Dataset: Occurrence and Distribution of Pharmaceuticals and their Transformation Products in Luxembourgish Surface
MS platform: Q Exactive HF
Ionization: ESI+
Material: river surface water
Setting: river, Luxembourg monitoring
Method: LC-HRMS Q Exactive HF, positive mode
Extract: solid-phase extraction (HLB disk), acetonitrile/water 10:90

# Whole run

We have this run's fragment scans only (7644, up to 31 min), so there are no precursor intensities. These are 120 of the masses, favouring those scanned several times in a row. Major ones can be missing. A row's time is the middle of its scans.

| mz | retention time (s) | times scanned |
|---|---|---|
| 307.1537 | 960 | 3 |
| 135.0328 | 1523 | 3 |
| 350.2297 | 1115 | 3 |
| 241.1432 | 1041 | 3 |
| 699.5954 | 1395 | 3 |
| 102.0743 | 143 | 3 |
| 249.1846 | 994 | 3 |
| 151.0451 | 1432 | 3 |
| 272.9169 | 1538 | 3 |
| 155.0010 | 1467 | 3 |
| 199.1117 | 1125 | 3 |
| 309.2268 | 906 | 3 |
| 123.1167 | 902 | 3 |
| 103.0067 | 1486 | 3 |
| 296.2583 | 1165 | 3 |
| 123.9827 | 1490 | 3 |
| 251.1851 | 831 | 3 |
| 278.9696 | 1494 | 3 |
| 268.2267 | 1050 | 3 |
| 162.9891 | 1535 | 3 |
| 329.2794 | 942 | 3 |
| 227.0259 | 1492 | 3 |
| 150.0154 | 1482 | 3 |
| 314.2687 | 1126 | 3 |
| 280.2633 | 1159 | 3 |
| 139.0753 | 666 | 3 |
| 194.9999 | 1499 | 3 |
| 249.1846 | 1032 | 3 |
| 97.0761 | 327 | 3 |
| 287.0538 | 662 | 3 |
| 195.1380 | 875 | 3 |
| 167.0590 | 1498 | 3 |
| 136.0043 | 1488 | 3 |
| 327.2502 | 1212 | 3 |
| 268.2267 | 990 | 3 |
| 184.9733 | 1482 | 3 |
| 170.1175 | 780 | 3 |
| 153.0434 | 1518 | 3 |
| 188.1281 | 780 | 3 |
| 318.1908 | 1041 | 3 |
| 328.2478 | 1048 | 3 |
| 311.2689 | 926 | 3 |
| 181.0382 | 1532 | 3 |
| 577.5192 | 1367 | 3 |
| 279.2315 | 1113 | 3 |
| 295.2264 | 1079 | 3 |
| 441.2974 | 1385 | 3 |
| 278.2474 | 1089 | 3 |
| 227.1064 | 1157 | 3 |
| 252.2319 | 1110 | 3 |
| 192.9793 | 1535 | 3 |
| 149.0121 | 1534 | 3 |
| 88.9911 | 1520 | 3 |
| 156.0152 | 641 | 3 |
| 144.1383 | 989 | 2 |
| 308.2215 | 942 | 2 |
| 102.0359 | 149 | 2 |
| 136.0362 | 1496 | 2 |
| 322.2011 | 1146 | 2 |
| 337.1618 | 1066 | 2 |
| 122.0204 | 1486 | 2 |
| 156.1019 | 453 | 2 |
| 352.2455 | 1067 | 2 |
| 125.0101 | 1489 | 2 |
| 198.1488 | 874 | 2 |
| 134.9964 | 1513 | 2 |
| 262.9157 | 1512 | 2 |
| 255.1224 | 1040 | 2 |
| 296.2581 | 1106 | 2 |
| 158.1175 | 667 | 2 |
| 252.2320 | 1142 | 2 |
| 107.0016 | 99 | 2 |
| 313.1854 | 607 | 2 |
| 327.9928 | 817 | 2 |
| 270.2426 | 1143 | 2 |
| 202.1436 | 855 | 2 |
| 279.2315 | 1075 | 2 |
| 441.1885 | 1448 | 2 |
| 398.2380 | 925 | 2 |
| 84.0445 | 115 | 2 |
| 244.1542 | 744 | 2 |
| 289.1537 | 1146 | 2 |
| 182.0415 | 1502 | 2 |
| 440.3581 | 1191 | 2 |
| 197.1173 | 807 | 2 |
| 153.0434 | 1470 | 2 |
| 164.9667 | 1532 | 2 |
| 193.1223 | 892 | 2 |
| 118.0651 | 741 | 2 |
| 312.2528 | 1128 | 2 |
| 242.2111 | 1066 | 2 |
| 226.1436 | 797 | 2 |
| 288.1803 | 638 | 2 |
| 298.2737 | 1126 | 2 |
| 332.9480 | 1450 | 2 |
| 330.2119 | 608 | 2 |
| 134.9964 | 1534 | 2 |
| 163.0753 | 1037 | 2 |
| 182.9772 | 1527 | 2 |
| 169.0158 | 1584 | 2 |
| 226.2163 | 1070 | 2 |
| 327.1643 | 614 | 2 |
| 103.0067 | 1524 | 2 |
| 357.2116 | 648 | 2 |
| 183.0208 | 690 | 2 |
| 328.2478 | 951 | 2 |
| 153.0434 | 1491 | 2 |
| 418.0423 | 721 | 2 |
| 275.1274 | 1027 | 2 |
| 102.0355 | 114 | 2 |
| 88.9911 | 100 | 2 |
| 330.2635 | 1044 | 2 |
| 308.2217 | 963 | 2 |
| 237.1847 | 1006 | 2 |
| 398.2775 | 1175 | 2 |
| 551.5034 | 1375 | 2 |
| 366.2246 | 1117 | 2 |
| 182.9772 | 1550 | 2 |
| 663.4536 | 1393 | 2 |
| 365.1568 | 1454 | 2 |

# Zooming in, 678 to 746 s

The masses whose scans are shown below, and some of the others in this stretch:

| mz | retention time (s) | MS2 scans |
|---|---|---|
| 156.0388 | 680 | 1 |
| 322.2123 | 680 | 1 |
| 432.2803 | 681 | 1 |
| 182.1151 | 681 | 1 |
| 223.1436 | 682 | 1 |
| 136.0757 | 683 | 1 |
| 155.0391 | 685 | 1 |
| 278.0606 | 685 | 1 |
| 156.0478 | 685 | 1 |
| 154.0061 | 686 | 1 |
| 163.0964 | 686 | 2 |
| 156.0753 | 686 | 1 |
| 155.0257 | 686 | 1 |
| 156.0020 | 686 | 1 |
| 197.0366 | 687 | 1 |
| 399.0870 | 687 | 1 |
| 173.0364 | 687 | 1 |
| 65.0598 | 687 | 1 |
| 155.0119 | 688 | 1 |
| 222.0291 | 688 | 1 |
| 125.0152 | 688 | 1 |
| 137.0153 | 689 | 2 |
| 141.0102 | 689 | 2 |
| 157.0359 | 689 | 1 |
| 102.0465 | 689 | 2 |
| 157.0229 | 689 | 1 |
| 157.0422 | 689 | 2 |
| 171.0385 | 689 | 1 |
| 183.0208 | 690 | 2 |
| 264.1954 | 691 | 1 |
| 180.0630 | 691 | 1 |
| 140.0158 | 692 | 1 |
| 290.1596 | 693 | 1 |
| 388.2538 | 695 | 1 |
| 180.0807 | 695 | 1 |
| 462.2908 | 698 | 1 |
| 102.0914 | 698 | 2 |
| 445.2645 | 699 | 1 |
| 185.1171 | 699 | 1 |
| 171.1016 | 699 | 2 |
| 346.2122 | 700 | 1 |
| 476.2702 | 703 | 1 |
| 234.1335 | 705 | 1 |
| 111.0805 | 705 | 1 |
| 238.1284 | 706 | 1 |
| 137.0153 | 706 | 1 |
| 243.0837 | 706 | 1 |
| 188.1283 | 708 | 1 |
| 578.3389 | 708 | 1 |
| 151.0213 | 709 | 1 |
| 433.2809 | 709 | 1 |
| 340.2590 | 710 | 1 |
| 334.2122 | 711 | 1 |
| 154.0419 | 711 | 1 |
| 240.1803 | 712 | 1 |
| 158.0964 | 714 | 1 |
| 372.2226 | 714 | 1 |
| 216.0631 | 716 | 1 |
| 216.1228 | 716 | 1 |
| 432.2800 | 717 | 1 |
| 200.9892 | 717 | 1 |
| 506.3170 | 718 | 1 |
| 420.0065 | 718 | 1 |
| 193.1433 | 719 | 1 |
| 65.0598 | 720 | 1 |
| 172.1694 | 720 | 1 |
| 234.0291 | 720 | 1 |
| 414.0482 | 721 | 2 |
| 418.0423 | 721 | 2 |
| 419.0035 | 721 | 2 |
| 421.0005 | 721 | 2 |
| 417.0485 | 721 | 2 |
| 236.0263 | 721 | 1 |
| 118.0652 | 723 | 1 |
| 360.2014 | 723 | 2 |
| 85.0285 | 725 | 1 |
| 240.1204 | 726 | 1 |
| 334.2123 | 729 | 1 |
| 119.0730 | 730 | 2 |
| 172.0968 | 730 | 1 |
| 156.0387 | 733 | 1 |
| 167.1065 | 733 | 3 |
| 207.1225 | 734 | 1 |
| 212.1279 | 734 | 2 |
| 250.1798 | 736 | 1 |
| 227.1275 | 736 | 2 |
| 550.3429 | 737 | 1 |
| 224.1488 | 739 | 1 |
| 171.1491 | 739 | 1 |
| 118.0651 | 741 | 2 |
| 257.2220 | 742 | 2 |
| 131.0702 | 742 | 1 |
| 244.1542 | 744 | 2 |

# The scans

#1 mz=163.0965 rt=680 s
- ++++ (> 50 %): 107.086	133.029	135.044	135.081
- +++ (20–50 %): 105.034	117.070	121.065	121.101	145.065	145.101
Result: No confident match or formula.

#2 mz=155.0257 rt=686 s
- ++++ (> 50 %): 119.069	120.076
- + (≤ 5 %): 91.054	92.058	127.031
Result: Tentative composition C8H8ClO+. Possibly formed in the source.

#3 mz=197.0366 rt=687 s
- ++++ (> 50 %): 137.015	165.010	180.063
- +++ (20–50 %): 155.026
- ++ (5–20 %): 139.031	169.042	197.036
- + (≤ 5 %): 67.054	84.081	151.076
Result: Tentative composition C10H10ClO2+. (p = 0.51).
Annotated peaks:
137.015 = C8H6Cl+ loss of C2H4O2
139.031 = C8H8Cl+ loss of C2H2O2
155.026 = C8H8ClO+ loss of C2H2O
165.010 = C9H6ClO+ loss of CH4O
169.042 = C9H10ClO+ loss of CO
197.036 = precursor

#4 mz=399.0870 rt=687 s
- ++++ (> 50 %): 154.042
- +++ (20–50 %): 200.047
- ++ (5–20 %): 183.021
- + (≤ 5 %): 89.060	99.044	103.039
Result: Likely Fenclonine, NC(Cc1ccc(Cl)cc1)C(=O)O (C9H10ClNO2, [2M+H]+). Another ion of the same compound would help confirm this. (p = 0.77).
Annotated peaks:
154.042 = C8H9ClN+
183.021 = C9H8ClO2+
200.047 = C9H11ClNO2+

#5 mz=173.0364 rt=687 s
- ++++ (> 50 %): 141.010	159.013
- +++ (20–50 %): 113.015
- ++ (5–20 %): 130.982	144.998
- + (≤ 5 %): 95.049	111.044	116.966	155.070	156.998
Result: Mass differences fit CH4O to 141.010, C2H4O2 to 113.015.

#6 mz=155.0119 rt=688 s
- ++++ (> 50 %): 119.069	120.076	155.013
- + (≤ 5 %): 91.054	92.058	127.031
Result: Probably not a sample metabolite as such: iron adduct ion, FeCH11N2O3+. A better scan would help confirm this. (p = 0.95)

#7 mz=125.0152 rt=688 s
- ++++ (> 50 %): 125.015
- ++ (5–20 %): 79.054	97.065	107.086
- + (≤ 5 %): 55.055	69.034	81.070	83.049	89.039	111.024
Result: Mass differences fit HCl to 89.039. Low-mass fragments fit 89.039 C7H5+.

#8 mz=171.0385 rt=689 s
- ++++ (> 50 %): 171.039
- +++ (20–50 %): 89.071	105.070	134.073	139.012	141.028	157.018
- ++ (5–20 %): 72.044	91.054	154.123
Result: Mass differences fit CH2O to 141.028, CH4O to 139.012. Low-mass fragments fit 72.044 C3H6NO+.

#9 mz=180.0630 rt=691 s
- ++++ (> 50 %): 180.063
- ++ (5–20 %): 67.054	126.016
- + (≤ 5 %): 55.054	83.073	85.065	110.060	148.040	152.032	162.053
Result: Tentative composition C7H9F3NO+. (p = 0.54).
Annotated peaks:
55.054 = C4H7+
67.054 = C5H7+
85.065 = C5H9O+ loss of C2F3N
110.060 = C6H8NO+ loss of CHF3
126.016 = C3H3F3NO+ loss of C4H6
152.032 = C5H5F3NO+ loss of C2H4
162.053 = C7H7F3N+ loss of H2O
180.063 = precursor
Ranked candidates for C7H8F3NO [M+H]+:
O=C(N1C=CCCC1)C(F)(F)F (in silico) 0.13
something else 0.87

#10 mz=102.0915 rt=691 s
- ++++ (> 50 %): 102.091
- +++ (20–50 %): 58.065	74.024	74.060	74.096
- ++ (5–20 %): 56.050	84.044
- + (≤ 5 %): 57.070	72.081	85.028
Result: The ion is C5H12NO+. (p = 1.00).
Annotated peaks:
56.050 = C3H6N+ loss of C2H6O
57.070 = C4H9+ loss of CH3NO
58.065 = C3H8N+ loss of C2H4O
72.081 = C4H10N+ loss of CH2O
74.060 = C3H8NO+ loss of C2H4
74.096 = C4H12N+ loss of CO
102.091 = precursor

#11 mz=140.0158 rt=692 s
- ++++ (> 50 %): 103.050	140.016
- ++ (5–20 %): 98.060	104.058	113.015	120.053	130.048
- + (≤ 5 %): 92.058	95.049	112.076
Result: No confident match or formula.

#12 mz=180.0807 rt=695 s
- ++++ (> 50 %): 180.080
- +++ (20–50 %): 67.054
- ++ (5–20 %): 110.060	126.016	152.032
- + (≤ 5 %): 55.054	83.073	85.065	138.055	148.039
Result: Low-mass fragments fit 85.065 C5H9O+, 55.054 C4H7+.

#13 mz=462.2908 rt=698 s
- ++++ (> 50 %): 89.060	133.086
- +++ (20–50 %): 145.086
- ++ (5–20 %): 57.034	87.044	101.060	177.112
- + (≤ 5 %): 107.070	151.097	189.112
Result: Likely formula C19H40O11 ([M+NH4]+, ion C19H44NO11+). (p = 0.99). Class: Glycerolipids.
Annotated peaks:
57.034 = C3H5O+
87.044 = C4H7O2+
89.060 = C4H9O2+
101.060 = C5H9O2+
133.086 = C6H13O3+
145.086 = C7H13O3+
177.112 = C8H17O4+
189.112 = C9H17O4+
Ranked candidates for C19H40O11 [M+NH4]+:
OCCOCCOCCOCCOCC(O)COCCOCCOCCOCCO (in silico) 0.06
OCCOCCOCCOCCOCCOCC(O)COCCOCCOCCO (in silico) 0.05
something else 0.89

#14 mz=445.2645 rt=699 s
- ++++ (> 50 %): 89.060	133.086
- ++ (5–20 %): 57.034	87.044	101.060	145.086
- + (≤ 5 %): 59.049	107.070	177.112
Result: Elutes with scan 13, and together they fit one molecule, C19H40O11, as [M+NH4]+ there and [M+H]+ here. The ion is then C19H41O11+.
Annotated peaks:
57.034 = C3H5O+
87.044 = C4H7O2+
89.060 = C4H9O2+
101.060 = C5H9O2+
133.086 = C6H13O3+
145.086 = C7H13O3+

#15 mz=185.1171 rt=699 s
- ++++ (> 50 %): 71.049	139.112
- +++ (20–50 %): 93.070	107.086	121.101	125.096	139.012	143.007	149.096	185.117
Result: The ion is C10H17O3+. (p = 1.00).
Annotated peaks:
71.049 = C4H7O+
93.070 = C7H9+ loss of C3H8O3
107.086 = C8H11+ loss of C2H6O3
121.101 = C9H13+ loss of CH2O2 + H2O
125.096 = C8H13O+ loss of C2H4O2
139.112 = C9H15O+ loss of CH2O2
149.096 = C10H13O+ loss of 2 H2O
185.117 = precursor

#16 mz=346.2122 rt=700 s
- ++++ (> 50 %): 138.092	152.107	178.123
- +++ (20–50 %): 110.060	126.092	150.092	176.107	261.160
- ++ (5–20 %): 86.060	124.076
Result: C19H28N3O3+ fits the precursor's mass; [M+H]+ of C19H27N3O3. Structure not assigned.
Annotated peaks:
86.060 = C4H8NO+
110.060 = C6H8NO+
124.076 = C7H10NO+
126.092 = C7H12NO+
138.092 = C8H12NO+
150.092 = C9H12NO+
152.107 = C9H14NO+
176.107 = C11H14NO+
178.123 = C11H16NO+
261.160 = C15H21N2O2+ loss of C4H7NO

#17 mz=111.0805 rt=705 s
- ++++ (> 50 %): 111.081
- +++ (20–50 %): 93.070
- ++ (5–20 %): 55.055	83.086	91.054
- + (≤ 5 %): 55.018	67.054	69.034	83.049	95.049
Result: The ion is C7H11O+. (p = 1.00).
Annotated peaks:
55.018 = C3H3O+ loss of C4H8
55.055 = C4H7+ loss of C3H4O
67.054 = C5H7+ loss of C2H4O
69.034 = C4H5O+ loss of C3H6
83.049 = C5H7O+ loss of C2H4
83.086 = C6H11+ loss of CO
93.070 = C7H9+ loss of H2O
95.049 = C6H7O+ loss of CH4
111.081 = precursor

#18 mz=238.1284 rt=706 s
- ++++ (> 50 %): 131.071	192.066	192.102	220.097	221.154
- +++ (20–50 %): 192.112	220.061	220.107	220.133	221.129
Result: Low-mass fragments fit 131.071 C6H11O3+.

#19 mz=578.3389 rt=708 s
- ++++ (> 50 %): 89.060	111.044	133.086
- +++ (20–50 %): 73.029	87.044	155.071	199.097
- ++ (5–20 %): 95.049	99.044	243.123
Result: Likely formula C24H48O14 ([M+NH4]+, ion C24H52NO14+). (p = 0.95). Class: Organooxygen compounds.
Annotated peaks:
73.029 = C3H5O2+
87.044 = C4H7O2+
89.060 = C4H9O2+
95.049 = C6H7O+
99.044 = C5H7O2+
111.044 = C6H7O2+
133.086 = C6H13O3+
155.071 = C8H11O3+
199.097 = C10H15O4+
243.123 = C12H19O5+

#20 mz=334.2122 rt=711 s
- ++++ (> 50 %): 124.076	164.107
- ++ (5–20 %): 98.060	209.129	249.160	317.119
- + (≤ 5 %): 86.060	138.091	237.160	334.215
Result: Likely formula C18H27N3O3 ([M+H]+, ion C18H28N3O3+). (p = 0.91).
Annotated peaks:
98.060 = C5H8NO+
124.076 = C7H10NO+
164.107 = C10H14NO+
209.129 = C11H17N2O2+
249.160 = C14H21N2O2+ loss of C4H7NO
334.215 = precursor
Ranked candidates for C18H27N3O3 [M+H]+:
O=C1CCCN1C=CCC(CCN1CCCC1=O)N1CCCC1=O (in silico) 0.07
O=C1CCCN1C1CC(N2CCCC2=O)CC(N2CCCC2=O)C1 (in silico) 0.03
something else 0.90

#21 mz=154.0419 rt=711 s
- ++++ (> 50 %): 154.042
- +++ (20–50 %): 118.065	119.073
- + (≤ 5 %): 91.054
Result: The ion is C8H9ClN+. (p = 0.99).
Annotated peaks:
91.054 = C7H7+ loss of CH2ClN
118.065 = C8H8N+ loss of HCl
119.073 = C8H9N+•
154.042 = precursor
Ranked candidates for C8H8ClN [M+H]+:
5-chloro-2,3-dihydro-1H-indole, Clc1ccc2c(c1)CCN2 0.12
4-chloro-2,3-dihydro-1H-indole, Clc1cccc2c1CCN2 0.08
7-chloro-2,3-dihydro-1H-indole, Clc1cccc2c1NCC2 0.07
6-chloro-2,3-dihydro-1H-indole, Clc1ccc2c(c1)NCC2 0.03
something else 0.70

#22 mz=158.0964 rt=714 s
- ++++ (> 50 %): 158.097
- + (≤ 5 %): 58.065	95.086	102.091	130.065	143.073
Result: Likely formula C11H11N ([M+H]+, ion C11H12N+). (p = 0.94).
Annotated peaks:
58.065 = C3H8N+
130.065 = C9H8N+ loss of C2H4
143.073 = C10H9N+•
158.097 = precursor
Ranked candidates for C11H11N [M+H]+:
2-ethenyl-7-methyl-1H-indole, C=Cc1cc2cccc(C)c2[nH]1 0.16
2,6-Dimethylquinoline, Cc1ccc2nc(C)ccc2c1 0.08
7-ethenyl-2-methyl-1H-indole, C=Cc1cccc2cc(C)[nH]c12 0.04
something else 0.72

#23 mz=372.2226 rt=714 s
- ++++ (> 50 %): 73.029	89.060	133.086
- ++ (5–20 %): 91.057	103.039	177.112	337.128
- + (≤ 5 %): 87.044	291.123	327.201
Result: Likely formula C15H30O9 ([M+NH4]+, ion C15H34NO9+). (p = 0.96). Class: Carboxylic acids and derivatives.
Annotated peaks:
73.029 = C3H5O2+
87.044 = C4H7O2+
89.060 = C4H9O2+
103.039 = C4H7O3+
133.086 = C6H13O3+
177.112 = C8H17O4+
Ranked candidates for C15H30O9 [M+NH4]+:
O=COCCOCCOCCOCCOCCOCCOCCO (in silico) 0.22
O=C(O)CCOCCOCCOCCOCCOCCOCCO 0.05
something else 0.73

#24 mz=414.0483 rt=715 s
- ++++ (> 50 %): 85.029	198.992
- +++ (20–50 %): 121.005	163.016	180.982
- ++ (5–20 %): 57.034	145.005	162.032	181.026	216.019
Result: Putatively Sucralose (C12H19Cl3O8, [M+NH4]+): OCC1OC(OC2(CCl)OC(CCl)C(O)C2O)C(O)C(O)C1Cl Isomers are not excluded.
Annotated peaks:
85.029 = C4H5O2+
121.005 = C4H6ClO2+
145.005 = C6H6ClO2+
162.032 = C6H9ClNO2+
163.016 = C6H8ClO3+
180.982 = C6H7Cl2O2+
198.992 = C6H9Cl2O3+

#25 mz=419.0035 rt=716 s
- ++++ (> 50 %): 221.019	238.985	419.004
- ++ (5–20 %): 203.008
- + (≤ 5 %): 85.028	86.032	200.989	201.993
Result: [M+Na]+ of C12H19Cl3O8: Sucralose, OCC1OC(OC2(CCl)OC(CCl)C(O)C2O)C(O)C(O)C1Cl, or an isomer much like it. (p = 0.96).
Annotated peaks:
85.028 = C4H5O2+
203.008 = C6H9ClNaO4+
221.019 = C6H11ClNaO5+
238.985 = C6H10Cl2NaO4+
419.004 = precursor
Ranked candidates for C12H19Cl3O8 [M+Na]+:
Sucralose, OCC1OC(OC2(CCl)OC(CCl)C(O)C2O)C(O)C(O)C1Cl 0.50
something else 0.50

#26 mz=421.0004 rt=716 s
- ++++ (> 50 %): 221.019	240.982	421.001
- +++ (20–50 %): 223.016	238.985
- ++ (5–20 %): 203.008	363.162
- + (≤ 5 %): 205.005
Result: [M+Na]+ of C12H19Cl3O8; a weak lead is Sucralose, OCC1OC(OC2(CCl)OC(CCl)C(O)C2O)C(O)C(O)C1Cl or something close to it. What was isolated is the M+2 isotope of that ion. (p = 0.54)

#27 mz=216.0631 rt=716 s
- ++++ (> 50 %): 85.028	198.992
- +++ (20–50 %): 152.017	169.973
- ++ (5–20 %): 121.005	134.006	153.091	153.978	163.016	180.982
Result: Tentative composition C10H11NNaO3+. Another ion of the same compound would help confirm this.

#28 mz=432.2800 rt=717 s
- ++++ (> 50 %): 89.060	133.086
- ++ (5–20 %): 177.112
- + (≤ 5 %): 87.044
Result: [M+NH4]+ of C18H38O10; best candidate, uncertain: Nonaethylene glycol, OCCOCCOCCOCCOCCOCCOCCOCCOCCO. (p = 0.68).
Annotated peaks:
87.044 = C4H7O2+
89.060 = C4H9O2+
133.086 = C6H13O3+
177.112 = C8H17O4+
Ranked candidates for C18H38O10 [M+NH4]+:
Nonaethylene glycol, OCCOCCOCCOCCOCCOCCOCCOCCOCCO 0.68
something else 0.32

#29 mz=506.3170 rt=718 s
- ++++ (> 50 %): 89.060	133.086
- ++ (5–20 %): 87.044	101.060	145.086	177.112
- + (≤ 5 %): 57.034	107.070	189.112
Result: Level 3: related to the [M+NH4]+ ion of undecaethylene glycol, OCCOCCOCCOCCOCCOCCOCCOCCOCCOCCOCCO, with -CH2 (-14.0157 Da). (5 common, 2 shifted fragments) Ion C21H48NO12+, neutral C21H44O12. Reads as one CH2 fewer (demethylated form or lower homolog). The formula is firmer than the structure.
Annotated peaks:
87.044 = C4H7O2+
89.060 = C4H9O2+
133.086 = C6H13O3+
177.112 = C8H17O4+

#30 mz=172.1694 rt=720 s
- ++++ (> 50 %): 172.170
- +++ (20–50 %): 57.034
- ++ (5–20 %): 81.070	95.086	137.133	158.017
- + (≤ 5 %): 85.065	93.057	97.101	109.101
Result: The ion is C10H22NO+. (p = 0.99).
Annotated peaks:
57.034 = C3H5O+
81.070 = C6H9+
85.065 = C5H9O+ loss of C5H13N
95.086 = C7H11+
97.101 = C7H13+ loss of C3H9NO
109.101 = C8H13+
137.133 = C10H17+ loss of H2O + NH3
172.170 = precursor

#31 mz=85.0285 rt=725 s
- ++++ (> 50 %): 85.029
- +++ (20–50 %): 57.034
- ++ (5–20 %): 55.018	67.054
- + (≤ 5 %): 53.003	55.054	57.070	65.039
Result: Likely formula C4H4O2 ([M+H]+, ion C4H5O2+). (p = 0.95).
Annotated peaks:
53.003 = C3HO+ loss of CH4O
55.018 = C3H3O+ loss of CH2O
57.034 = C3H5O+ loss of CO
85.029 = precursor
Ranked candidates for C4H4O2 [M+H]+:
2(5H)-Furanone, O=C1C=CCO1 0.10
2-methoxycycloprop-2-en-1-one, COc1cc1=O 0.04
something else 0.86

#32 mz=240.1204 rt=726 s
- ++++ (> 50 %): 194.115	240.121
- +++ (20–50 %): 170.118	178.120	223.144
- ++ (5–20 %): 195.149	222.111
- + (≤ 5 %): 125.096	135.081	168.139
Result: Likely formula C10H19NO4 ([M+Na]+, ion C10H19NNaO4+). (p = 0.91).
Annotated peaks:
170.118 = C9H16NO2+ loss of CH3NaO2
178.120 = C9H17NNaO+ loss of CH2O3
194.115 = C9H17NNaO2+ loss of CH2O2
222.111 = C10H17NNaO3+ loss of H2O
240.121 = precursor

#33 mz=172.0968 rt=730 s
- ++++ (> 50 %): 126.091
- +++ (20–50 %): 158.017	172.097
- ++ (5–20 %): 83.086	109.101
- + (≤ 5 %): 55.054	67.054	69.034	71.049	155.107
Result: Likely formula C8H13NO3 ([M+H]+, ion C8H14NO3+). (p = 0.73).
Annotated peaks:
67.054 = C5H7+
83.086 = C6H11+ loss of C2H3NO3
126.091 = C7H12NO+ loss of CH2O2
172.097 = precursor

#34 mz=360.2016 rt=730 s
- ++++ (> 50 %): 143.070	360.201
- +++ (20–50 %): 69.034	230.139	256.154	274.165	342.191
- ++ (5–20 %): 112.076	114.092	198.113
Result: Likely formula C17H29NO7 ([M+H]+, ion C17H30NO7+). (p = 0.97).
Annotated peaks:
69.034 = C4H5O+
112.076 = C6H10NO+
114.092 = C6H12NO+
143.070 = C7H11O3+
198.113 = C10H16NO3+
230.139 = C11H20NO4+
256.154 = C13H22NO4+
274.165 = C13H24NO5+ loss of C4H6O2
342.191 = C17H28NO6+ loss of H2O
360.201 = precursor
Ranked candidates for C17H29NO7 [M+H]+:
C=C(C)C(=O)OCC(O)CN(CC(C)O)CC(O)COC(=O)C(=C)C (in silico) 0.14
something else 0.86

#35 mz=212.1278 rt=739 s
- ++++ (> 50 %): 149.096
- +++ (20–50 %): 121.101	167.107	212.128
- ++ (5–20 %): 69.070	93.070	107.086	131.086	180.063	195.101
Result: The ion is C11H18NO3+. (p = 0.99).
Annotated peaks:
69.070 = C5H9+
93.070 = C7H9+
107.086 = C8H11+
121.101 = C9H13+ loss of C2H5NO3
131.086 = C10H11+
149.096 = C10H13O+ loss of CH5NO2
167.107 = C10H15O2+ loss of CH3NO
195.101 = C11H15O3+ loss of NH3
212.128 = precursor

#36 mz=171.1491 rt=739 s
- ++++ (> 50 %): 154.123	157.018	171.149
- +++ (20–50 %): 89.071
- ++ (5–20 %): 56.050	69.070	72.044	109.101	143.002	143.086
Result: Likely formula C9H18N2O ([M+H]+, ion C9H19N2O+). (p = 0.92).
Annotated peaks:
56.050 = C3H6N+
69.070 = C5H9+
72.044 = C3H6NO+ loss of C6H13N
89.071 = C3H9N2O+ loss of C6H10
109.101 = C8H13+ loss of CH6N2O
154.123 = C9H16NO+ loss of NH3
171.149 = precursor

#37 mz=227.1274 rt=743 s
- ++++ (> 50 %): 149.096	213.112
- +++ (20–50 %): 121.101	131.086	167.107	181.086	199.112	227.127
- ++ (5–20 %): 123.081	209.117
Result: The ion is C12H19O4+. (p = 1.00).
Annotated peaks:
121.101 = C9H13+
123.081 = C8H11O+
131.086 = C10H11+
149.096 = C10H13O+ loss of C2H6O3
167.107 = C10H15O2+ loss of C2H4O2
181.086 = C10H13O3+ loss of C2H6O
209.117 = C12H17O3+ loss of H2O
213.112 = C11H17O4+ loss of CH2
227.127 = precursor

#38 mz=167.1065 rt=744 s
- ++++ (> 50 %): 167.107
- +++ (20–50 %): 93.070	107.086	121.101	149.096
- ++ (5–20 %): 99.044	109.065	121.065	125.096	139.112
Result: The ion is C10H15O2+. (p = 1.00).
Annotated peaks:
93.070 = C7H9+ loss of C3H6O2
99.044 = C5H7O2+ loss of C5H8
107.086 = C8H11+ loss of C2H4O2
109.065 = C7H9O+ loss of C3H6O
121.065 = C8H9O+ loss of C2H6O
121.101 = C9H13+ loss of CH2O2
125.096 = C8H13O+ loss of C2H2O
139.112 = C9H15O+ loss of CO
149.096 = C10H13O+ loss of H2O
167.107 = precursor

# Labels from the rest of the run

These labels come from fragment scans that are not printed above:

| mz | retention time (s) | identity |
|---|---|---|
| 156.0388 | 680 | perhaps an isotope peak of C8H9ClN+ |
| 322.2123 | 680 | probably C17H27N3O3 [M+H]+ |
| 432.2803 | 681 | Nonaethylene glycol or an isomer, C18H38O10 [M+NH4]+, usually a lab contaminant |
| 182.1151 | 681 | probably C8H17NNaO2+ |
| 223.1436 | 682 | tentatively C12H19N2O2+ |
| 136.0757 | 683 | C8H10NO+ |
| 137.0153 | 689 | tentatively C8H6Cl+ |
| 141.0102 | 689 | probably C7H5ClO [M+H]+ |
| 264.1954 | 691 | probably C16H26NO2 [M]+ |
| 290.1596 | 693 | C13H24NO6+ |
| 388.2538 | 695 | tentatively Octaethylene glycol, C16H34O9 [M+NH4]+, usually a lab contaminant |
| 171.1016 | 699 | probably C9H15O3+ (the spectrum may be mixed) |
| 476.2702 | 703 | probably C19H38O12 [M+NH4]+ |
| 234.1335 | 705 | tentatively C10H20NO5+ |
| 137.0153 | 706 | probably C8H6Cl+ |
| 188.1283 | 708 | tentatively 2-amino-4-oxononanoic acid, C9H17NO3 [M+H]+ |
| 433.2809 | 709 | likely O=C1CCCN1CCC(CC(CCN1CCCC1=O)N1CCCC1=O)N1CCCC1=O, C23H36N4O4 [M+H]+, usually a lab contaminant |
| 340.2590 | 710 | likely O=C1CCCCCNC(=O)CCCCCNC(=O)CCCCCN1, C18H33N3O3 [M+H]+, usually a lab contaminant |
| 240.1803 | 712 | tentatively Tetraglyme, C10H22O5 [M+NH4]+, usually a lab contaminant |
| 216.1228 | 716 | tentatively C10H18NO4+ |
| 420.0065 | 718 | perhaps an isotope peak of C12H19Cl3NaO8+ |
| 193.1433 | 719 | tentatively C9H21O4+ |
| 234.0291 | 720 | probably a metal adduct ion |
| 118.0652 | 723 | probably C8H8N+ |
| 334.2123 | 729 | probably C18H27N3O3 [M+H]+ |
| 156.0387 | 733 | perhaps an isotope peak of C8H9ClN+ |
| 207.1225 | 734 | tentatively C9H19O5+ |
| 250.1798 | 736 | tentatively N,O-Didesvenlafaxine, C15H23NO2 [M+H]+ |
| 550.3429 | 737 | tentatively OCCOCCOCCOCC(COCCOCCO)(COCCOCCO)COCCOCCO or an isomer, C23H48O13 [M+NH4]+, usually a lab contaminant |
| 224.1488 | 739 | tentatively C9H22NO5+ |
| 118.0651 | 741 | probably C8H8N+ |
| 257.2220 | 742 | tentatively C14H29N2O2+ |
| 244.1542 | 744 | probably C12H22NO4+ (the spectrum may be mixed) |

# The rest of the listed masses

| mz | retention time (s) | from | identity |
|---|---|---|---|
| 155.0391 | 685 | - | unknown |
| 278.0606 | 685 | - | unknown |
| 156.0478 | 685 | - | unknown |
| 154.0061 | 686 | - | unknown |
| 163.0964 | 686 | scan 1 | unknown |
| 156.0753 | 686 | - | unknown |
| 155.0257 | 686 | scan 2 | tentatively C8H8ClO+ |
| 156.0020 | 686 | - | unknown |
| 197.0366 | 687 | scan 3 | tentatively C10H10ClO2+ |
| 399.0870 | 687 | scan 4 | likely Fenclonine, C9H10ClNO2 [2M+H]+, often an added standard |
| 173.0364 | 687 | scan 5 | unknown |
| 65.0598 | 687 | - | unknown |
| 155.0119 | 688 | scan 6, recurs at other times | probably an iron adduct ion (perhaps background, or a peak's tail) |
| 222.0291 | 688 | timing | probably [M+Na]+ of the molecule that gives 399.0870 (likely Fenclonine), often an added standard |
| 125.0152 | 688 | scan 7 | unknown |
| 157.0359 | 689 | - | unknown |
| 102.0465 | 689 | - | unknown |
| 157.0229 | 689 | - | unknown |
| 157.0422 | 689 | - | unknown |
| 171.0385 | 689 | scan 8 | unknown |
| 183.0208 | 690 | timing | probably [M+H-NH3]+ of the molecule that gives 399.0870 (likely Fenclonine), often an added standard |
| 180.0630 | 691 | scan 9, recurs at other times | tentatively C7H9F3NO+ (perhaps background, or a peak's tail) |
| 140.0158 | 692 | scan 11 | unknown |
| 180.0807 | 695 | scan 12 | unknown |
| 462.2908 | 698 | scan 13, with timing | probably [M+NH4]+ of the molecule that gives 445.2645 (C19H40O11) |
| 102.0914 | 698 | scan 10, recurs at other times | C5H12NO+ (perhaps background, or a peak's tail) |
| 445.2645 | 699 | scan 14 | probably C19H40O11 [M+H]+ |
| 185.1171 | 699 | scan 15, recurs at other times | C10H17O3+ (perhaps background, or a peak's tail) |
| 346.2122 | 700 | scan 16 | probably C19H27N3O3 [M+H]+ |
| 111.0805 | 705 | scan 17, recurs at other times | C7H11O+ (perhaps background, or a peak's tail) |
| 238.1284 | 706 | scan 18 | unknown |
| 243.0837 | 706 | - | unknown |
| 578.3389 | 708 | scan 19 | probably C24H48O14 [M+NH4]+ |
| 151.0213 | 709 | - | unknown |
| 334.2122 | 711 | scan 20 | probably C18H27N3O3 [M+H]+ |
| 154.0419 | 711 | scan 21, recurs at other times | C8H9ClN+ (perhaps background, or a peak's tail) |
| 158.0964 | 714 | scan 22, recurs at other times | probably C11H11N [M+H]+ (perhaps background, or a peak's tail) |
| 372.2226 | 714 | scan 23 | probably C15H30O9 [M+NH4]+ |
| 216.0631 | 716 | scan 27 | tentatively C10H11NNaO3+ |
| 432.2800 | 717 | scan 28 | tentatively Nonaethylene glycol, C18H38O10 [M+NH4]+, usually a lab contaminant |
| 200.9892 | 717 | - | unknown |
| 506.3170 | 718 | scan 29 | probably C21H44O12 [M+NH4]+, in a PEG-type series, so probably a contaminant |
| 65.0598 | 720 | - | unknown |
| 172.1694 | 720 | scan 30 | C10H22NO+ |
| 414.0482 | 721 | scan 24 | putatively Sucralose or an isomer, C12H19Cl3O8 [M+NH4]+ |
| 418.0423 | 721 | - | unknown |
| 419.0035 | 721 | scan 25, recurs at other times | Sucralose or an isomer, C12H19Cl3O8 [M+Na]+ (perhaps background, or a peak's tail) |
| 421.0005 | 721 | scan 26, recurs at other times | perhaps an isotope peak of C12H19Cl3NaO8+ (perhaps background, or a peak's tail) |
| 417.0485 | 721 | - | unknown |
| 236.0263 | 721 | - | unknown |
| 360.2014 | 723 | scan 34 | probably C17H29NO7 [M+H]+ |
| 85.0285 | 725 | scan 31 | probably C4H4O2 [M+H]+ |
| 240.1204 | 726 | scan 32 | probably C10H19NO4 [M+Na]+ |
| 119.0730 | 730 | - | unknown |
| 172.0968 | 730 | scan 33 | probably C8H13NO3 [M+H]+ |
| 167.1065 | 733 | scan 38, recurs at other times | C10H15O2+ (perhaps background, or a peak's tail) |
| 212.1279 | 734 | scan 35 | C11H18NO3+ |
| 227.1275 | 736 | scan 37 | C12H19O4+ |
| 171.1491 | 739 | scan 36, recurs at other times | probably C9H18N2O [M+H]+ (perhaps background, or a peak's tail) |
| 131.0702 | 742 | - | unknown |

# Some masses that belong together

- At 687 s, 3 masses probably come from one molecule, likely Fenclonine (C9H10ClNO2), often an added standard: 399.0870 [2M+H]+, 222.0291 [M+Na]+ and 183.0208 [M+H-NH3]+.
- At 699 s, 2 masses probably come from one molecule, C19H40O11: 445.2645 [M+H]+ and 462.2908 [M+NH4]+.